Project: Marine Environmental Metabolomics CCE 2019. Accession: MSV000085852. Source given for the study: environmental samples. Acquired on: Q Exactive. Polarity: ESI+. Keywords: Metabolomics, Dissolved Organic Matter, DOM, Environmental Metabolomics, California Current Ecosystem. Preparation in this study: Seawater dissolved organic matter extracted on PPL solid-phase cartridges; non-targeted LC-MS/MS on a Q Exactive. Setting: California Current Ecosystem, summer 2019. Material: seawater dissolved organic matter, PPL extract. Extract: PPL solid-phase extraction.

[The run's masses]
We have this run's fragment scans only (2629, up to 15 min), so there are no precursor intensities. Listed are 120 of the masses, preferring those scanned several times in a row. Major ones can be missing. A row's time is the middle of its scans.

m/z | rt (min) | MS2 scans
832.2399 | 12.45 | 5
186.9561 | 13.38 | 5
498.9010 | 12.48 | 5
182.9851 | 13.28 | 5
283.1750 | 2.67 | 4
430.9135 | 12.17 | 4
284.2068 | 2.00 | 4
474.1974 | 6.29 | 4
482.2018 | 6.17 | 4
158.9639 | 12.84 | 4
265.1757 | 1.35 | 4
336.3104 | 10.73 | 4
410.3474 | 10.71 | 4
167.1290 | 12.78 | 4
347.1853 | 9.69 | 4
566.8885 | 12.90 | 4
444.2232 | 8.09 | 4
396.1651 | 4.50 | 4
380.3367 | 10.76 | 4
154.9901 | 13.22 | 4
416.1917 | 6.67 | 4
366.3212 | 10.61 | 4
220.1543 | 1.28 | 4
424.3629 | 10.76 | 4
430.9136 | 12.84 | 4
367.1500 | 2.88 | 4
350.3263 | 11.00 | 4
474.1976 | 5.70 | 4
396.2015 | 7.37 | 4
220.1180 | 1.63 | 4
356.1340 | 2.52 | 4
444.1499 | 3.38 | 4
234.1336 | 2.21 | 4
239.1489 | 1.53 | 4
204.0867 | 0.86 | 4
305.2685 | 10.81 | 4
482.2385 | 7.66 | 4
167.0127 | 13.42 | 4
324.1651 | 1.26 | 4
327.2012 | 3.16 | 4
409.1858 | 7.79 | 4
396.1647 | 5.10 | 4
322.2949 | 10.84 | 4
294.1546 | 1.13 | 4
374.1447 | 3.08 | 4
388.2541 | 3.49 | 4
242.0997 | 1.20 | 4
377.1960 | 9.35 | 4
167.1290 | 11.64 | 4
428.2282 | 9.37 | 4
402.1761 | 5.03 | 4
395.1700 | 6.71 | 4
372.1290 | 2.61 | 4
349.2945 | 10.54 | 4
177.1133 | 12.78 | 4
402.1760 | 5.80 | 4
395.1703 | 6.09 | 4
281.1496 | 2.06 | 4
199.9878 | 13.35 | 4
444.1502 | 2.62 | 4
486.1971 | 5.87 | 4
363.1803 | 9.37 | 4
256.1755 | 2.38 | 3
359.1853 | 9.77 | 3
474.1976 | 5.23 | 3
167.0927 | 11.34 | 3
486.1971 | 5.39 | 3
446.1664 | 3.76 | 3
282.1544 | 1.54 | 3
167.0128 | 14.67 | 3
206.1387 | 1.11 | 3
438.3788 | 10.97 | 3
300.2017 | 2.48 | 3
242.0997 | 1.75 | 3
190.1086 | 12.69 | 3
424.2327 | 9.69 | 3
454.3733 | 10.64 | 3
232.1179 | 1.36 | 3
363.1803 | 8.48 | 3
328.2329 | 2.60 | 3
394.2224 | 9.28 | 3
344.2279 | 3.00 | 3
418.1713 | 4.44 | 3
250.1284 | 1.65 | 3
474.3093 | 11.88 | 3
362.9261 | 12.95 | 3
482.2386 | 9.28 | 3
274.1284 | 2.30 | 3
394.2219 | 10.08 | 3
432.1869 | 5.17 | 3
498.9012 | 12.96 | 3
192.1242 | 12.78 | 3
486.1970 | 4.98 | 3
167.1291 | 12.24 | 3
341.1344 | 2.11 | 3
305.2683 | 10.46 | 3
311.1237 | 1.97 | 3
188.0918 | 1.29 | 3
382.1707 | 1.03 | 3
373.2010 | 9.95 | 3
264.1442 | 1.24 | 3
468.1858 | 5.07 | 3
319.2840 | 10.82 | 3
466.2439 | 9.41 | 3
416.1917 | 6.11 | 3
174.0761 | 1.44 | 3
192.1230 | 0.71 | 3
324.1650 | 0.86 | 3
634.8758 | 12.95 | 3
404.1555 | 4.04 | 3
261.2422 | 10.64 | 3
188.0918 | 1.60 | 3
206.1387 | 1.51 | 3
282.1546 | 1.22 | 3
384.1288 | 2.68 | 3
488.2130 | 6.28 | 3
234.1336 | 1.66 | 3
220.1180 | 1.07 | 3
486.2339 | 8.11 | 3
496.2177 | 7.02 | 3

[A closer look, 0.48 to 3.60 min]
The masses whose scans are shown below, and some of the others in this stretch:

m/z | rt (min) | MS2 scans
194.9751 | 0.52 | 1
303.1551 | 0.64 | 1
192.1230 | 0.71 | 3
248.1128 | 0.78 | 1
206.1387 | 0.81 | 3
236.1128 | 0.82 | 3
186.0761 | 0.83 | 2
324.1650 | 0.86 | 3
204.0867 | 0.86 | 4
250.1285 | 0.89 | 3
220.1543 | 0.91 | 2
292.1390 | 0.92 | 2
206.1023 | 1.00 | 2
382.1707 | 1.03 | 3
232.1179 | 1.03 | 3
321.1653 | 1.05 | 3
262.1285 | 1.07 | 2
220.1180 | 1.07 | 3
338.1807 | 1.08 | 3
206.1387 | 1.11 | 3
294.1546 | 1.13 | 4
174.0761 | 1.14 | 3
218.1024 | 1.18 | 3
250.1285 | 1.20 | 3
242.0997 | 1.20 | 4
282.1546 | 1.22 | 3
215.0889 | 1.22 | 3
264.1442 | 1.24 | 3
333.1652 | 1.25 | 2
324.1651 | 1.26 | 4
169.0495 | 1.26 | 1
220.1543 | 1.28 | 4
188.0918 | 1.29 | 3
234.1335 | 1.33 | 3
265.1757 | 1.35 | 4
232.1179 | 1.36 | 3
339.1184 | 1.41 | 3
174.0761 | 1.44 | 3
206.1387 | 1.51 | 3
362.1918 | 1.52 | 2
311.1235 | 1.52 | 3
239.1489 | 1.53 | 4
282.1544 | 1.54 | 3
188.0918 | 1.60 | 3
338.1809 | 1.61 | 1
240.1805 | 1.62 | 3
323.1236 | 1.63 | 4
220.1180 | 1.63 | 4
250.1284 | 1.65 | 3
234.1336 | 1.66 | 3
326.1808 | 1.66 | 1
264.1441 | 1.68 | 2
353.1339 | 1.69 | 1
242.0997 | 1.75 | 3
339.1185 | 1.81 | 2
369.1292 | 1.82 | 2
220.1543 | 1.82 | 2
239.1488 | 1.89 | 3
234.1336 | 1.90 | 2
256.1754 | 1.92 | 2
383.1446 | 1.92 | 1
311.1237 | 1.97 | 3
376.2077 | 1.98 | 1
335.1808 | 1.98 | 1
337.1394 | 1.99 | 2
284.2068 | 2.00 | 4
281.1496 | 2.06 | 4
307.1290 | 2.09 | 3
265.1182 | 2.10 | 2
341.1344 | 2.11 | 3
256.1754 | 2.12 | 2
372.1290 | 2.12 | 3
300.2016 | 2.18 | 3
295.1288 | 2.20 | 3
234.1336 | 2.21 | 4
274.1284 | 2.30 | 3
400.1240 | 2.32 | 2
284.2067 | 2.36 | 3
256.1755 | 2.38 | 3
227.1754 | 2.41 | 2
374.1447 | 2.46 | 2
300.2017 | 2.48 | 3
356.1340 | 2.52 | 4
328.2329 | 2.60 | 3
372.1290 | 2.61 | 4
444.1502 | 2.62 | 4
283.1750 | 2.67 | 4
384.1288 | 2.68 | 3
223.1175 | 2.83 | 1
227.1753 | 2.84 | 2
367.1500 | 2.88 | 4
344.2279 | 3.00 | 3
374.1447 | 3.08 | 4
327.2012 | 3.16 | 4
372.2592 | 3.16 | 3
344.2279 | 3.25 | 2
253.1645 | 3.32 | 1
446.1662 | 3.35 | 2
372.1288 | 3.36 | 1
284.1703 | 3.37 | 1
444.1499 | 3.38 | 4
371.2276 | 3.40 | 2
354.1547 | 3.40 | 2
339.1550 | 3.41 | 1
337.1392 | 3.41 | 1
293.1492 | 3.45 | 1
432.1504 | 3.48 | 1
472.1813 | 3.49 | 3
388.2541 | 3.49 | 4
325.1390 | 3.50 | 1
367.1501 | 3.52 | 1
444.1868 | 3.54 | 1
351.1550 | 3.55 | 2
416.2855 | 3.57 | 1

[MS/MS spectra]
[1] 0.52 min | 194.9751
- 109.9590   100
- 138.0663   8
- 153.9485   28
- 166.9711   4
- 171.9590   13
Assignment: Likely inorganic or metal-containing ion.

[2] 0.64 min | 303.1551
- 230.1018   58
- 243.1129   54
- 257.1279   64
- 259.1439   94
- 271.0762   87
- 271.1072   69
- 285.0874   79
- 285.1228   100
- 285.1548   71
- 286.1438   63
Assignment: Tentative composition C13H23N2O6+. Another ion of the same compound would help confirm this.

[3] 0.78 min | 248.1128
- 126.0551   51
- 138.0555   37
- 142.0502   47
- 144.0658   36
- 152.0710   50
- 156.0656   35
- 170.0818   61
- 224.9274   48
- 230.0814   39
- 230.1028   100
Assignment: C10H18NO6+; most likely C10H17NO6 as [M+H]+. No structure assigned.
Assigned peaks:
- 126.0551: C6H8NO2+
- 138.0555: C7H8NO2+
- 142.0502: C6H8NO3+
- 144.0658: C6H10NO3+
- 152.0710: C8H10NO2+
- 156.0656: C7H10NO3+
- 170.0818: C8H12NO3+
- 230.1028: C10H16NO5+

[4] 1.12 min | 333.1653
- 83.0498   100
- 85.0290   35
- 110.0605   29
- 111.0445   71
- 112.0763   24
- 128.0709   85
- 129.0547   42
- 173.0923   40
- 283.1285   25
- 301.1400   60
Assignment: Tentative composition C14H25N2O7+.
Assigned peaks:
- 83.0498: C5H7O+
- 85.0290: C4H5O2+
- 110.0605: C6H8NO+
- 111.0445: C6H7O2+
- 112.0763: C6H10NO+
- 128.0709: C6H10NO2+
- 129.0547: C6H9O3+
- 173.0923: C7H13N2O3+
- 301.1400: C13H21N2O6+

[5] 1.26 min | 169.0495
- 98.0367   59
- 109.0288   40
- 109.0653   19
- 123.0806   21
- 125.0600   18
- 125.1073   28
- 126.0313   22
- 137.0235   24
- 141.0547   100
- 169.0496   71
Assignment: Composition C8H9O4+; not identified further.
Assigned peaks:
- 109.0288: C6H5O2+
- 125.0600: C7H9O2+
- 126.0313: C6H6O3+•
- 137.0235: C7H5O3+
- 141.0547: C7H9O3+
- 169.0496: C8H9O4+ precursor

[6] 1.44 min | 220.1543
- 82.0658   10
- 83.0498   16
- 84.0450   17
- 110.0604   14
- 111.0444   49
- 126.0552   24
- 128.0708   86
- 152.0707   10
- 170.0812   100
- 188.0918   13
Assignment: C10H22NO4+; most likely C10H21NO4 as [M+H]+. No structure assigned. Much of the strong signal is not assigned to this ion.

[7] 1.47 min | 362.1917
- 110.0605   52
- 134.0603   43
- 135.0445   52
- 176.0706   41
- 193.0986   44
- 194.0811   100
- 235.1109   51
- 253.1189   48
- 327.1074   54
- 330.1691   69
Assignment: By mass alone: 110.0605 C6H8NO+. Formula: undetermined. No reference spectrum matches.

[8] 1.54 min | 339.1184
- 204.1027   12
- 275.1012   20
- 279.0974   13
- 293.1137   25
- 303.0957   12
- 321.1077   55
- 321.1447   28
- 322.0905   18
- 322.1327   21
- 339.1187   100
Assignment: Composition C15H19N2O7+; not identified further.
Assigned peaks:
- 204.1027: C12H14NO2+
- 275.1012: C11H17NO7+•
- 293.1137: C14H17N2O5+
- 339.1187: C15H19N2O7+ precursor

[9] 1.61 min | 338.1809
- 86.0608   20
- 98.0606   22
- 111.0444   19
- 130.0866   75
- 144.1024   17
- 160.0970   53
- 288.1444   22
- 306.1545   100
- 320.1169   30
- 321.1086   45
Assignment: C14H28NO8+; most likely C14H27NO8 as [M+H]+. No structure assigned. Class: Organooxygen compounds.
Assigned peaks:
- 86.0608: C4H8NO+
- 98.0606: C5H8NO+
- 111.0444: C6H7O2+
- 130.0866: C6H12NO2+
- 144.1024: C7H14NO2+
- 160.0970: C7H14NO3+
- 288.1444: C13H22NO6+

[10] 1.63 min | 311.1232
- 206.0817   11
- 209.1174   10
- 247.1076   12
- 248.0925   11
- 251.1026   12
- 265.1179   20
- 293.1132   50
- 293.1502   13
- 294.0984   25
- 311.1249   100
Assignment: C14H19N2O6+; most likely C14H18N2O6 as [M+H]+. No structure assigned.
Assigned peaks:
- 206.0817: C11H12NO3+
- 209.1174: C12H17O3+
- 247.1076: C13H15N2O3+
- 248.0925: C13H14NO4+
- 251.1026: C12H15N2O4+
- 293.1132: C14H17N2O5+
- 294.0984: C14H16NO6+
- 311.1249: C14H19N2O6+ precursor

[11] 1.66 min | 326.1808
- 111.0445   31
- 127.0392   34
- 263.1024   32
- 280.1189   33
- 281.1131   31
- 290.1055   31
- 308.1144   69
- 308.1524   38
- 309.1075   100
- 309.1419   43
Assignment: Tentative composition C13H28NO8+. This spectrum alone may not be enough to confirm it.

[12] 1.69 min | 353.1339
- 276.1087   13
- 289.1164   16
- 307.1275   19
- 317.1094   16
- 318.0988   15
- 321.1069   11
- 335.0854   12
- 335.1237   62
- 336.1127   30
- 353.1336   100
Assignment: Composition C16H21N2O7+; not identified further. This scan alone may not settle the call.
Assigned peaks:
- 276.1087: C11H18NO7+
- 289.1164: C12H19NO7+•
- 318.0988: C16H16NO6+
- 335.1237: C16H19N2O6+
- 353.1336: C16H21N2O7+ precursor

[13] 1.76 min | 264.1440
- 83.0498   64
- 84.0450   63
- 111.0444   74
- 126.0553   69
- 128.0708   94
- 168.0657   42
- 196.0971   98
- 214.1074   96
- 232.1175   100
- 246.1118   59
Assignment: C11H22NO6+; most likely C11H21NO6 as [M+H]+. No structure assigned. Class: Organooxygen compounds.
Assigned peaks:
- 83.0498: C5H7O+
- 84.0450: C4H6NO+
- 111.0444: C6H7O2+
- 126.0553: C6H8NO2+
- 128.0708: C6H10NO2+
- 168.0657: C8H10NO3+
- 196.0971: C10H14NO3+
- 214.1074: C10H16NO4+

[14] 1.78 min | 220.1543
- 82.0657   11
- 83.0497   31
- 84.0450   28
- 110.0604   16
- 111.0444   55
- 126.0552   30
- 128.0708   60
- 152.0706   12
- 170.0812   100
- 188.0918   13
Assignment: C10H22NO4+; most likely C10H21NO4 as [M+H]+. No structure assigned. Much of the strong signal is not assigned to this ion.

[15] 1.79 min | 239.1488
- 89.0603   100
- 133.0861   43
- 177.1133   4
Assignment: Likely pentaethylene glycol, OCCOCCOCCOCCOCCO (C10H22O6, [M+H]+). Class: Organooxygen compounds.
Assigned peaks:
- 89.0603: C4H9O2+ (*CCOCCO)
- 133.0861: C6H13O3+ (*CCOCCOCCO)
Ranked candidates for C10H22O6 [M+H]+:
- pentaethylene glycol, OCCOCCOCCOCCOCCO (0.82)
- none of these (0.18)

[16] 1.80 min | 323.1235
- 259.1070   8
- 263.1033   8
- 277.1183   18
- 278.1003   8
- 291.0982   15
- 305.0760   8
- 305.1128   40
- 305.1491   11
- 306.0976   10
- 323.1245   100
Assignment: Composition C15H19N2O6+; not identified further.
Assigned peaks:
- 263.1033: C13H15N2O4+
- 277.1183: C14H17N2O4+
- 291.0982: C14H15N2O5+
- 306.0976: C15H16NO6+
- 323.1245: C15H19N2O6+ precursor

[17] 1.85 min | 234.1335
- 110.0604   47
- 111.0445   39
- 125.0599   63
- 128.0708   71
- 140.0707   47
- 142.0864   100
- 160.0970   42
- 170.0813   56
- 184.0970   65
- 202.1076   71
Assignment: Tentatively N-(4-hydroxy-2,5-dimethoxy-6-methyloxan-3-yl)acetamide, COC1OC(C)C(OC)C(O)C1NC(C)=O or a related isomer (C10H19NO5, [M+H]+). Class: Organooxygen compounds.
Assigned peaks:
- 110.0604: C6H8NO+
- 111.0445: C6H7O2+
- 125.0599: C7H9O2+
- 128.0708: C6H10NO2+
- 140.0707: C7H10NO2+
- 142.0864: C7H12NO2+
- 160.0970: C7H14NO3+
- 170.0813: C8H12NO3+
- 184.0970: C9H14NO3+
- 202.1076: C9H16NO4+

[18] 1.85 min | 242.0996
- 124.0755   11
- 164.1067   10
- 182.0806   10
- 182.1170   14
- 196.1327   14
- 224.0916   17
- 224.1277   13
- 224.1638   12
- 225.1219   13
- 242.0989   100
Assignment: Formula: undetermined. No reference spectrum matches.

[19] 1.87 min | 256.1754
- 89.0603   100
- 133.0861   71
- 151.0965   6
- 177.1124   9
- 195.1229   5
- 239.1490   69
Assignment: Comes out with scan 15, and together they fit one molecule, C10H22O6, as [M+H]+ there and [M+NH4]+ here. pentaethylene glycol, OCCOCCOCCOCCOCCO; C10H22O6, [M+NH4]+. No standard was run. Class: Organooxygen compounds.
Assigned peaks:
- 89.0603: C4H9O2+ (*CCOCCO)
- 133.0861: C6H13O3+ (*CCOCCOCCO)
- 151.0965: C6H15O4+ (*OCCOCCOCCO)
- 177.1124: C8H17O4+ (*CCOCCOCCOCCO)
- 195.1229: C8H19O5+ (*OCCOCCOCCOCCO)
- 239.1490: C10H23O6+
Ranked candidates for C10H22O6 [M+NH4]+:
- pentaethylene glycol, OCCOCCOCCOCCOCCO (0.91)
- none of these (0.09)

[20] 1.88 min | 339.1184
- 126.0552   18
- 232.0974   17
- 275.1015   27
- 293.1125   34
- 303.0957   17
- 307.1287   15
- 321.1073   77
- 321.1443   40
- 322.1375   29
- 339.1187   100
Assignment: Composition C15H19N2O7+; not identified further.
Assigned peaks:
- 126.0552: C6H8NO2+
- 232.0974: C13H14NO3+
- 275.1015: C11H17NO7+•
- 339.1187: C15H19N2O7+ precursor

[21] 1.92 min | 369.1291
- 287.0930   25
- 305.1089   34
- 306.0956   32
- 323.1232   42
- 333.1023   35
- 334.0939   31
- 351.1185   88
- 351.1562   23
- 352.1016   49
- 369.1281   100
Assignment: Neutral losses: H2O + NH3 to 334.0939. Formula: undetermined. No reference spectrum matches.

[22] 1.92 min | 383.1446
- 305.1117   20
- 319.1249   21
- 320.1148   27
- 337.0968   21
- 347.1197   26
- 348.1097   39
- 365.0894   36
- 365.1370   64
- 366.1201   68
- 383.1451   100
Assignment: Tentative composition C17H23N2O8+.
Assigned peaks:
- 305.1117: C12H19NO8+•
- 320.1148: C16H18NO6+
- 348.1097: C17H18NO7+
- 366.1201: C17H20NO8+
- 383.1451: C17H23N2O8+ precursor

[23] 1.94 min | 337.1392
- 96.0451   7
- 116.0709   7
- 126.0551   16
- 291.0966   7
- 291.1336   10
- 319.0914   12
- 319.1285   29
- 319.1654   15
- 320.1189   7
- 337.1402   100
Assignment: Tentative composition C16H21N2O6+.

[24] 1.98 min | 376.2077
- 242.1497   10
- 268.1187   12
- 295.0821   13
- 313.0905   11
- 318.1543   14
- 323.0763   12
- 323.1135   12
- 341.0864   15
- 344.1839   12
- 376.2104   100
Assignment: Neutral losses: CH4O to 344.1839. Formula: undetermined. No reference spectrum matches.

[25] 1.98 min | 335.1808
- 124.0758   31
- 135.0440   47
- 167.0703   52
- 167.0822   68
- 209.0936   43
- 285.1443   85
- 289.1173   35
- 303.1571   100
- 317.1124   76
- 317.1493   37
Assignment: Tentative composition C14H27N2O7+. Another ion of the same compound would help confirm this.
Assigned peaks:
- 124.0758: C7H10NO+
- 135.0440: C8H7O2+
- 167.0703: C9H11O3+
- 167.0822: C8H11N2O2+
- 289.1173: C12H19NO7+•
- 303.1571: C13H23N2O6+

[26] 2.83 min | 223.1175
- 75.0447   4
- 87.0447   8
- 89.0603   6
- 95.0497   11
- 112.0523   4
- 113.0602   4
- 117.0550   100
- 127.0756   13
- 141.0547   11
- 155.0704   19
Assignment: C9H19O6+; most likely C9H18O6 as [M+H]+. No structure assigned.
Assigned peaks:
- 87.0447: C4H7O2+
- 89.0603: C4H9O2+
- 95.0497: C6H7O+
- 113.0602: C6H9O2+
- 117.0550: C5H9O3+
- 127.0756: C7H11O2+
- 141.0547: C7H9O3+
- 155.0704: C8H11O3+

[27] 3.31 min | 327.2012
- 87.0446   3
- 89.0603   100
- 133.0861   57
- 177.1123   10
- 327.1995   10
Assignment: Composition C14H31O8+; not identified further. Class: Organooxygen compounds.
Assigned peaks:
- 89.0603: C4H9O2+
- 133.0861: C6H13O3+
- 177.1123: C8H17O4+
- 327.1995: C14H31O8+ precursor

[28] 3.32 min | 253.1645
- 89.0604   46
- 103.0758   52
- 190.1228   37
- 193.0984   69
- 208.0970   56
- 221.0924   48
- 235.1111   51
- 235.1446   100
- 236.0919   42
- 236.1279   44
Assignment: By mass alone: 103.0758 C5H11O2+, 89.0604 C4H9O2+. Formula: undetermined. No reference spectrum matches.

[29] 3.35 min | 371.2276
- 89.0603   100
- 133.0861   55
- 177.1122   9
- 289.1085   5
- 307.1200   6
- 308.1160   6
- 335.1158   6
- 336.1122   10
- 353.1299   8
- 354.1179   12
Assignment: [M+H]+ of C16H34O9; best candidate, uncertain: Octaethylene glycol, OCCOCCOCCOCCOCCOCCOCCOCCO.
Assigned peaks:
- 89.0603: C4H9O2+
- 133.0861: C6H13O3+
- 177.1122: C8H17O4+
Ranked candidates for C16H34O9 [M+H]+:
- Octaethylene glycol, OCCOCCOCCOCCOCCOCCOCCOCCO (0.64)
- none of these (0.36)

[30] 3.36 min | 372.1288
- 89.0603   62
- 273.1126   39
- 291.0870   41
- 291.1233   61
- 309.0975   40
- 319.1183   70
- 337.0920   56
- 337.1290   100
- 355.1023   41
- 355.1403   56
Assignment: Composition C16H22NO9+; not identified further.
Assigned peaks:
- 89.0603: C4H9O2+
- 291.0870: C15H15O6+
- 309.0975: C15H17O7+
- 337.0920: C16H17O8+

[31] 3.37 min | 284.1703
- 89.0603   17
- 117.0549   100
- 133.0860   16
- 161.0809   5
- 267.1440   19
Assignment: [M+NH4]+ of C11H22O7; best candidate, uncertain: COC(=O)COCCOCCOCCOCCO. Class: Carboxylic acids and derivatives.
Assigned peaks:
- 89.0603: C4H9O2+
- 117.0549: C5H9O3+
- 133.0860: C6H13O3+
- 267.1440: C11H23O7+
Ranked candidates for C11H22O7 [M+NH4]+:
- COC(=O)COCCOCCOCCOCCO (0.69)
- none of these (0.31)

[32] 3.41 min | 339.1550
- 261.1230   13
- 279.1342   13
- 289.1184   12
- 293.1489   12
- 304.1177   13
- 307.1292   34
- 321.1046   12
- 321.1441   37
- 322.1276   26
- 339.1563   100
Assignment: Composition C16H23N2O6+; not identified further.

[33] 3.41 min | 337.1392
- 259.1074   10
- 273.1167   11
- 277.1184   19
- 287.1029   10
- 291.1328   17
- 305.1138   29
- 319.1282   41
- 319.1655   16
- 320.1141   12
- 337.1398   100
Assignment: Composition C16H21N2O6+; not identified further.
Assigned peaks:
- 277.1184: C14H17N2O4+
- 287.1029: C15H15N2O4+
- 305.1138: C15H17N2O5+
- 320.1141: C16H18NO6+
- 337.1398: C16H21N2O6+ precursor

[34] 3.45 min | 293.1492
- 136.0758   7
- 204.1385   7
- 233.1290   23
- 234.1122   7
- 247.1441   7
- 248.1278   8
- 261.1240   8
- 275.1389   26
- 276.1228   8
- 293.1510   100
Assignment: Composition C15H21N2O4+; not identified further. May be an in-source fragment.
Assigned peaks:
- 136.0758: C8H10NO+
- 204.1385: C13H18NO+
- 233.1290: C13H17N2O2+
- 247.1441: C14H19N2O2+
- 261.1240: C14H17N2O3+
- 293.1510: C15H21N2O4+ precursor

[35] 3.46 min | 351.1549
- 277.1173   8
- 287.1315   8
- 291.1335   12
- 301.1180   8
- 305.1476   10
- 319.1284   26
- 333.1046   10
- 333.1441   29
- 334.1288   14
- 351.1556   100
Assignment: Composition C17H23N2O6+; not identified further. This scan alone may not settle the call.

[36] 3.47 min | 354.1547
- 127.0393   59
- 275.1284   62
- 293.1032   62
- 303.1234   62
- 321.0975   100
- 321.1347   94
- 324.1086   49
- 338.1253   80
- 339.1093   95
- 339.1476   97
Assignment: Tentative composition C17H24NO7+.
Assigned peaks:
- 127.0393: C6H7O3+
- 275.1284: C16H19O4+
- 293.1032: C15H17O6+
- 324.1086: C15H18NO7+
- 338.1253: C16H20NO7+

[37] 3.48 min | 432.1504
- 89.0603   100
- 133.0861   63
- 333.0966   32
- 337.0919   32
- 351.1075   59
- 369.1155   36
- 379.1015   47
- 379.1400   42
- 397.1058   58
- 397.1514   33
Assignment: Composition C18H26NO11+; not identified further. This scan alone may not settle the call.

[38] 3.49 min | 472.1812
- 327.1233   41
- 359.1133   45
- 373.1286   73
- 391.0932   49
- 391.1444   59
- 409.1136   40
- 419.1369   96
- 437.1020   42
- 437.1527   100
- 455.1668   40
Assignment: C21H30NO11+; most likely C21H26O11 as [M+NH4]+. No structure assigned.

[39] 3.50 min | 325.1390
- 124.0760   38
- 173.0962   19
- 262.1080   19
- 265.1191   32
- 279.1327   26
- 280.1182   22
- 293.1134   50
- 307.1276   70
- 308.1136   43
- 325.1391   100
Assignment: Composition C15H21N2O6+; not identified further. This scan alone may not settle the call.
Assigned peaks:
- 124.0760: C7H10NO+
- 173.0962: C12H13O+
- 262.1080: C14H16NO4+
- 265.1191: C13H17N2O4+
- 280.1182: C14H18NO5+
- 293.1134: C14H17N2O5+
- 308.1136: C15H18NO6+
- 325.1391: C15H21N2O6+ precursor

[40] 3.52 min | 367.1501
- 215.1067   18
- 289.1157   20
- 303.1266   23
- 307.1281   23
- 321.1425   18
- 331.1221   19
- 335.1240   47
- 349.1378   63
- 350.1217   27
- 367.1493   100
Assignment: Composition C17H23N2O7+; not identified further. This scan alone may not settle the call.

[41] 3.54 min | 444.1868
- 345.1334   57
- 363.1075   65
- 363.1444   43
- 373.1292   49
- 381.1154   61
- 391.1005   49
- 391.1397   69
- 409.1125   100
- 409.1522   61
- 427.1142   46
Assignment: C20H30NO10+; most likely C20H26O10 as [M+NH4]+. No structure assigned.

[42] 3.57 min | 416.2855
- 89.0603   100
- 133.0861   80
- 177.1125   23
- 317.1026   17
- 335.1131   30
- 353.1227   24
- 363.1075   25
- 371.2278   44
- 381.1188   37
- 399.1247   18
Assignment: Composition C18H42NO9+; not identified further. This scan alone may not settle the call.

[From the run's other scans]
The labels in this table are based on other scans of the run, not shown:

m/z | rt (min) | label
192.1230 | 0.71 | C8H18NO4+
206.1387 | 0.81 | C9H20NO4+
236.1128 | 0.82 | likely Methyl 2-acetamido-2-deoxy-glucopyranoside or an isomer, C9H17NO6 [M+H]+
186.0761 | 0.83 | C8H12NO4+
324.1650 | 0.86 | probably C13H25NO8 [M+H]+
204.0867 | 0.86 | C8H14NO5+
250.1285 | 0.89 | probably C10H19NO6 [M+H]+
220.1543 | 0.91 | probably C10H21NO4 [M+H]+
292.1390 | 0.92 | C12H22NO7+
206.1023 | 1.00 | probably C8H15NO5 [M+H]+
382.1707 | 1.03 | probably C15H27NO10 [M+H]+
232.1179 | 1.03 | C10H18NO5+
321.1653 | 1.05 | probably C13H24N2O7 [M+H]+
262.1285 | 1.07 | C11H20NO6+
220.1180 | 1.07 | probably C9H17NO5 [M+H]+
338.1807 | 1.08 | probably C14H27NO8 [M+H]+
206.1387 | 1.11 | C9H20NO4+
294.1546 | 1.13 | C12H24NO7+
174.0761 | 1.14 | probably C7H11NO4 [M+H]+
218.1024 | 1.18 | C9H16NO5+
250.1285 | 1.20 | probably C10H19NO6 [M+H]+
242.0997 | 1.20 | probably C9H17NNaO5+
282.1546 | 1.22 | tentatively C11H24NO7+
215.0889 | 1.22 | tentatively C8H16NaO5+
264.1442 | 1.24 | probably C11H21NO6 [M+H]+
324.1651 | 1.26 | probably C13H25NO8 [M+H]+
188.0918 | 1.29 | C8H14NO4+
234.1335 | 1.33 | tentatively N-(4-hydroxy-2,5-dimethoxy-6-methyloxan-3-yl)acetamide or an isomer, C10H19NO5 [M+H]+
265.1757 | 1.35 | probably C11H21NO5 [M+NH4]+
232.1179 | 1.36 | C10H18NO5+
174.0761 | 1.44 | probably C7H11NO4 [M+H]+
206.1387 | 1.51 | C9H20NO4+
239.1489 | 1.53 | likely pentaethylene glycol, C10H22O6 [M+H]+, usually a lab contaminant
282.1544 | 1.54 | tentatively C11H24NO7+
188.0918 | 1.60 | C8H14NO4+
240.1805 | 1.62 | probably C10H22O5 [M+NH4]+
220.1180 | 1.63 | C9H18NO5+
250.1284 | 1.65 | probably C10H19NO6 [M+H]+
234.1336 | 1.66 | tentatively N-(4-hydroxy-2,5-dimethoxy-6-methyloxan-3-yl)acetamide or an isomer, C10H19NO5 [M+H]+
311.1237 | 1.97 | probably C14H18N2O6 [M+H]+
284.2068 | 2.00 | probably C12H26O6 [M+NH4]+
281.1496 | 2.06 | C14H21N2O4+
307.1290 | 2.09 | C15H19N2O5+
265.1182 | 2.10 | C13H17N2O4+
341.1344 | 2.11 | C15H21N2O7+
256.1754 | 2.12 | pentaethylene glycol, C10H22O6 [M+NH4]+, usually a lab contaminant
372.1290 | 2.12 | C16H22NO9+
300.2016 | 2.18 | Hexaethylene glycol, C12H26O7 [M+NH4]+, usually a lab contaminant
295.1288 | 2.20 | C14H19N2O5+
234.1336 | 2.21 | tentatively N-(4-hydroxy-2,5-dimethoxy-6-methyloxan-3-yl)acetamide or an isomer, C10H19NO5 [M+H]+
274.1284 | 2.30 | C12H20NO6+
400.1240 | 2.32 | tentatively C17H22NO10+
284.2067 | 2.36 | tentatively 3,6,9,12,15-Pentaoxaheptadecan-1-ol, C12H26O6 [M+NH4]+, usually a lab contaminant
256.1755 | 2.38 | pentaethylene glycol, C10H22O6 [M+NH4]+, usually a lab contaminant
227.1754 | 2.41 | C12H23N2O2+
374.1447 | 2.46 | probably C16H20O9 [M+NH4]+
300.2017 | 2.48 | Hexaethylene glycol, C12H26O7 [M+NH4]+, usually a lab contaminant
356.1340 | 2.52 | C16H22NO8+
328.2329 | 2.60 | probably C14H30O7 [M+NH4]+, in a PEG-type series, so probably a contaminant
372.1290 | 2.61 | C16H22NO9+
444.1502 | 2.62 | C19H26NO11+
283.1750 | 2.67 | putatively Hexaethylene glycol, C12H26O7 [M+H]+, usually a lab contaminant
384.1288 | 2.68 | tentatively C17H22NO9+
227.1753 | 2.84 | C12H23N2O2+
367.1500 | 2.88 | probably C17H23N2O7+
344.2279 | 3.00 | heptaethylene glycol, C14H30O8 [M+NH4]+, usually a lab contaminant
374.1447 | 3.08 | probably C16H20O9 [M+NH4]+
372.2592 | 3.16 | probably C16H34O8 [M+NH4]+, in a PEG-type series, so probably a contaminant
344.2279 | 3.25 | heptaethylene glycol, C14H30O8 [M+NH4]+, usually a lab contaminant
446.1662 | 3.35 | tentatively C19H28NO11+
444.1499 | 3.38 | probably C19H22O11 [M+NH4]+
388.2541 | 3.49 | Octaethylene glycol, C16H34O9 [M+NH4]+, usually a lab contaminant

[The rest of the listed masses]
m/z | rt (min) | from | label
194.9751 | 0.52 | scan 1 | probably an inorganic or metal-containing ion
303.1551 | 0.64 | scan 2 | tentatively C13H23N2O6+
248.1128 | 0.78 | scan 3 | probably C10H17NO6 [M+H]+
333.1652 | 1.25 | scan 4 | tentatively C14H25N2O7+
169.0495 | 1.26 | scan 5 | C8H9O4+
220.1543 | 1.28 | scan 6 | probably C10H21NO4 [M+H]+ (the spectrum may be mixed)
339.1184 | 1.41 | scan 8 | C15H19N2O7+
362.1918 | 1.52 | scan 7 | not assigned
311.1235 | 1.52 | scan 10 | probably C14H18N2O6 [M+H]+
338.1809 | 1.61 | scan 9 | probably C14H27NO8 [M+H]+
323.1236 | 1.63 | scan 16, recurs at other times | C15H19N2O6+ (perhaps background, or a peak's tail)
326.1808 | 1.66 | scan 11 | tentatively C13H28NO8+
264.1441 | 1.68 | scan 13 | probably C11H21NO6 [M+H]+
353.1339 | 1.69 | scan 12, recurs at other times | probably C16H21N2O7+ (perhaps background, or a peak's tail)
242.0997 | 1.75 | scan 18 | not assigned
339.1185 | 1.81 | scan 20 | C15H19N2O7+
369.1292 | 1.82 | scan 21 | not assigned
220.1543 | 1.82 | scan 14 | probably C10H21NO4 [M+H]+ (the spectrum may be mixed)
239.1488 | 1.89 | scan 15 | likely pentaethylene glycol, C10H22O6 [M+H]+, usually a lab contaminant
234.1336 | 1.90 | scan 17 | tentatively N-(4-hydroxy-2,5-dimethoxy-6-methyloxan-3-yl)acetamide or an isomer, C10H19NO5 [M+H]+
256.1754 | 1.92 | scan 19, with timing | probably [M+NH4]+ of the molecule that gives 239.1488 (likely pentaethylene glycol), usually a lab contaminant
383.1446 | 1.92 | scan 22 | tentatively C17H23N2O8+
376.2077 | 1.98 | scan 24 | not assigned
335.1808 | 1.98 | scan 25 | tentatively C14H27N2O7+
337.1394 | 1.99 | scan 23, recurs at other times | tentatively C16H21N2O6+ (perhaps background, or a peak's tail)
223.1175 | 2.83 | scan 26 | probably C9H18O6 [M+H]+
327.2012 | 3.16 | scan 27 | C14H31O8+, in a PEG-type series, so probably a contaminant
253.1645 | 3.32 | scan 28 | not assigned
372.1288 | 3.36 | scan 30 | C16H22NO9+
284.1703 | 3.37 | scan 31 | tentatively COC(=O)COCCOCCOCCOCCO, C11H22O7 [M+NH4]+, usually a lab contaminant
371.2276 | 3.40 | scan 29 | tentatively Octaethylene glycol, C16H34O9 [M+H]+, usually a lab contaminant
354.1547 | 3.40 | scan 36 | tentatively C17H24NO7+
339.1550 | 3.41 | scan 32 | probably C16H23N2O6+
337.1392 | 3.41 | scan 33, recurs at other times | C16H21N2O6+ (perhaps background, or a peak's tail)
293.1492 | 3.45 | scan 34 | C15H21N2O4+
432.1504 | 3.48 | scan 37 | probably C18H26NO11+
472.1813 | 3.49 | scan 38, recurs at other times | probably C21H26O11 [M+NH4]+ (perhaps background, or a peak's tail)
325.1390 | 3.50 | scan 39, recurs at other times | probably C15H21N2O6+ (perhaps background, or a peak's tail)
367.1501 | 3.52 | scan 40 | probably C17H23N2O7+
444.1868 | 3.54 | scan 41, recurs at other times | probably C20H26O10 [M+NH4]+ (perhaps background, or a peak's tail)
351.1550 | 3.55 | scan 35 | probably C17H23N2O6+
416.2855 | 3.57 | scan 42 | probably C18H42NO9+, in a PEG-type series, so probably a contaminant

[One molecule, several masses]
- At 1.89 min, 2 masses probably come from one molecule, likely pentaethylene glycol (C10H22O6), usually a lab contaminant: 239.1488 [M+H]+ and 256.1754 [M+NH4]+.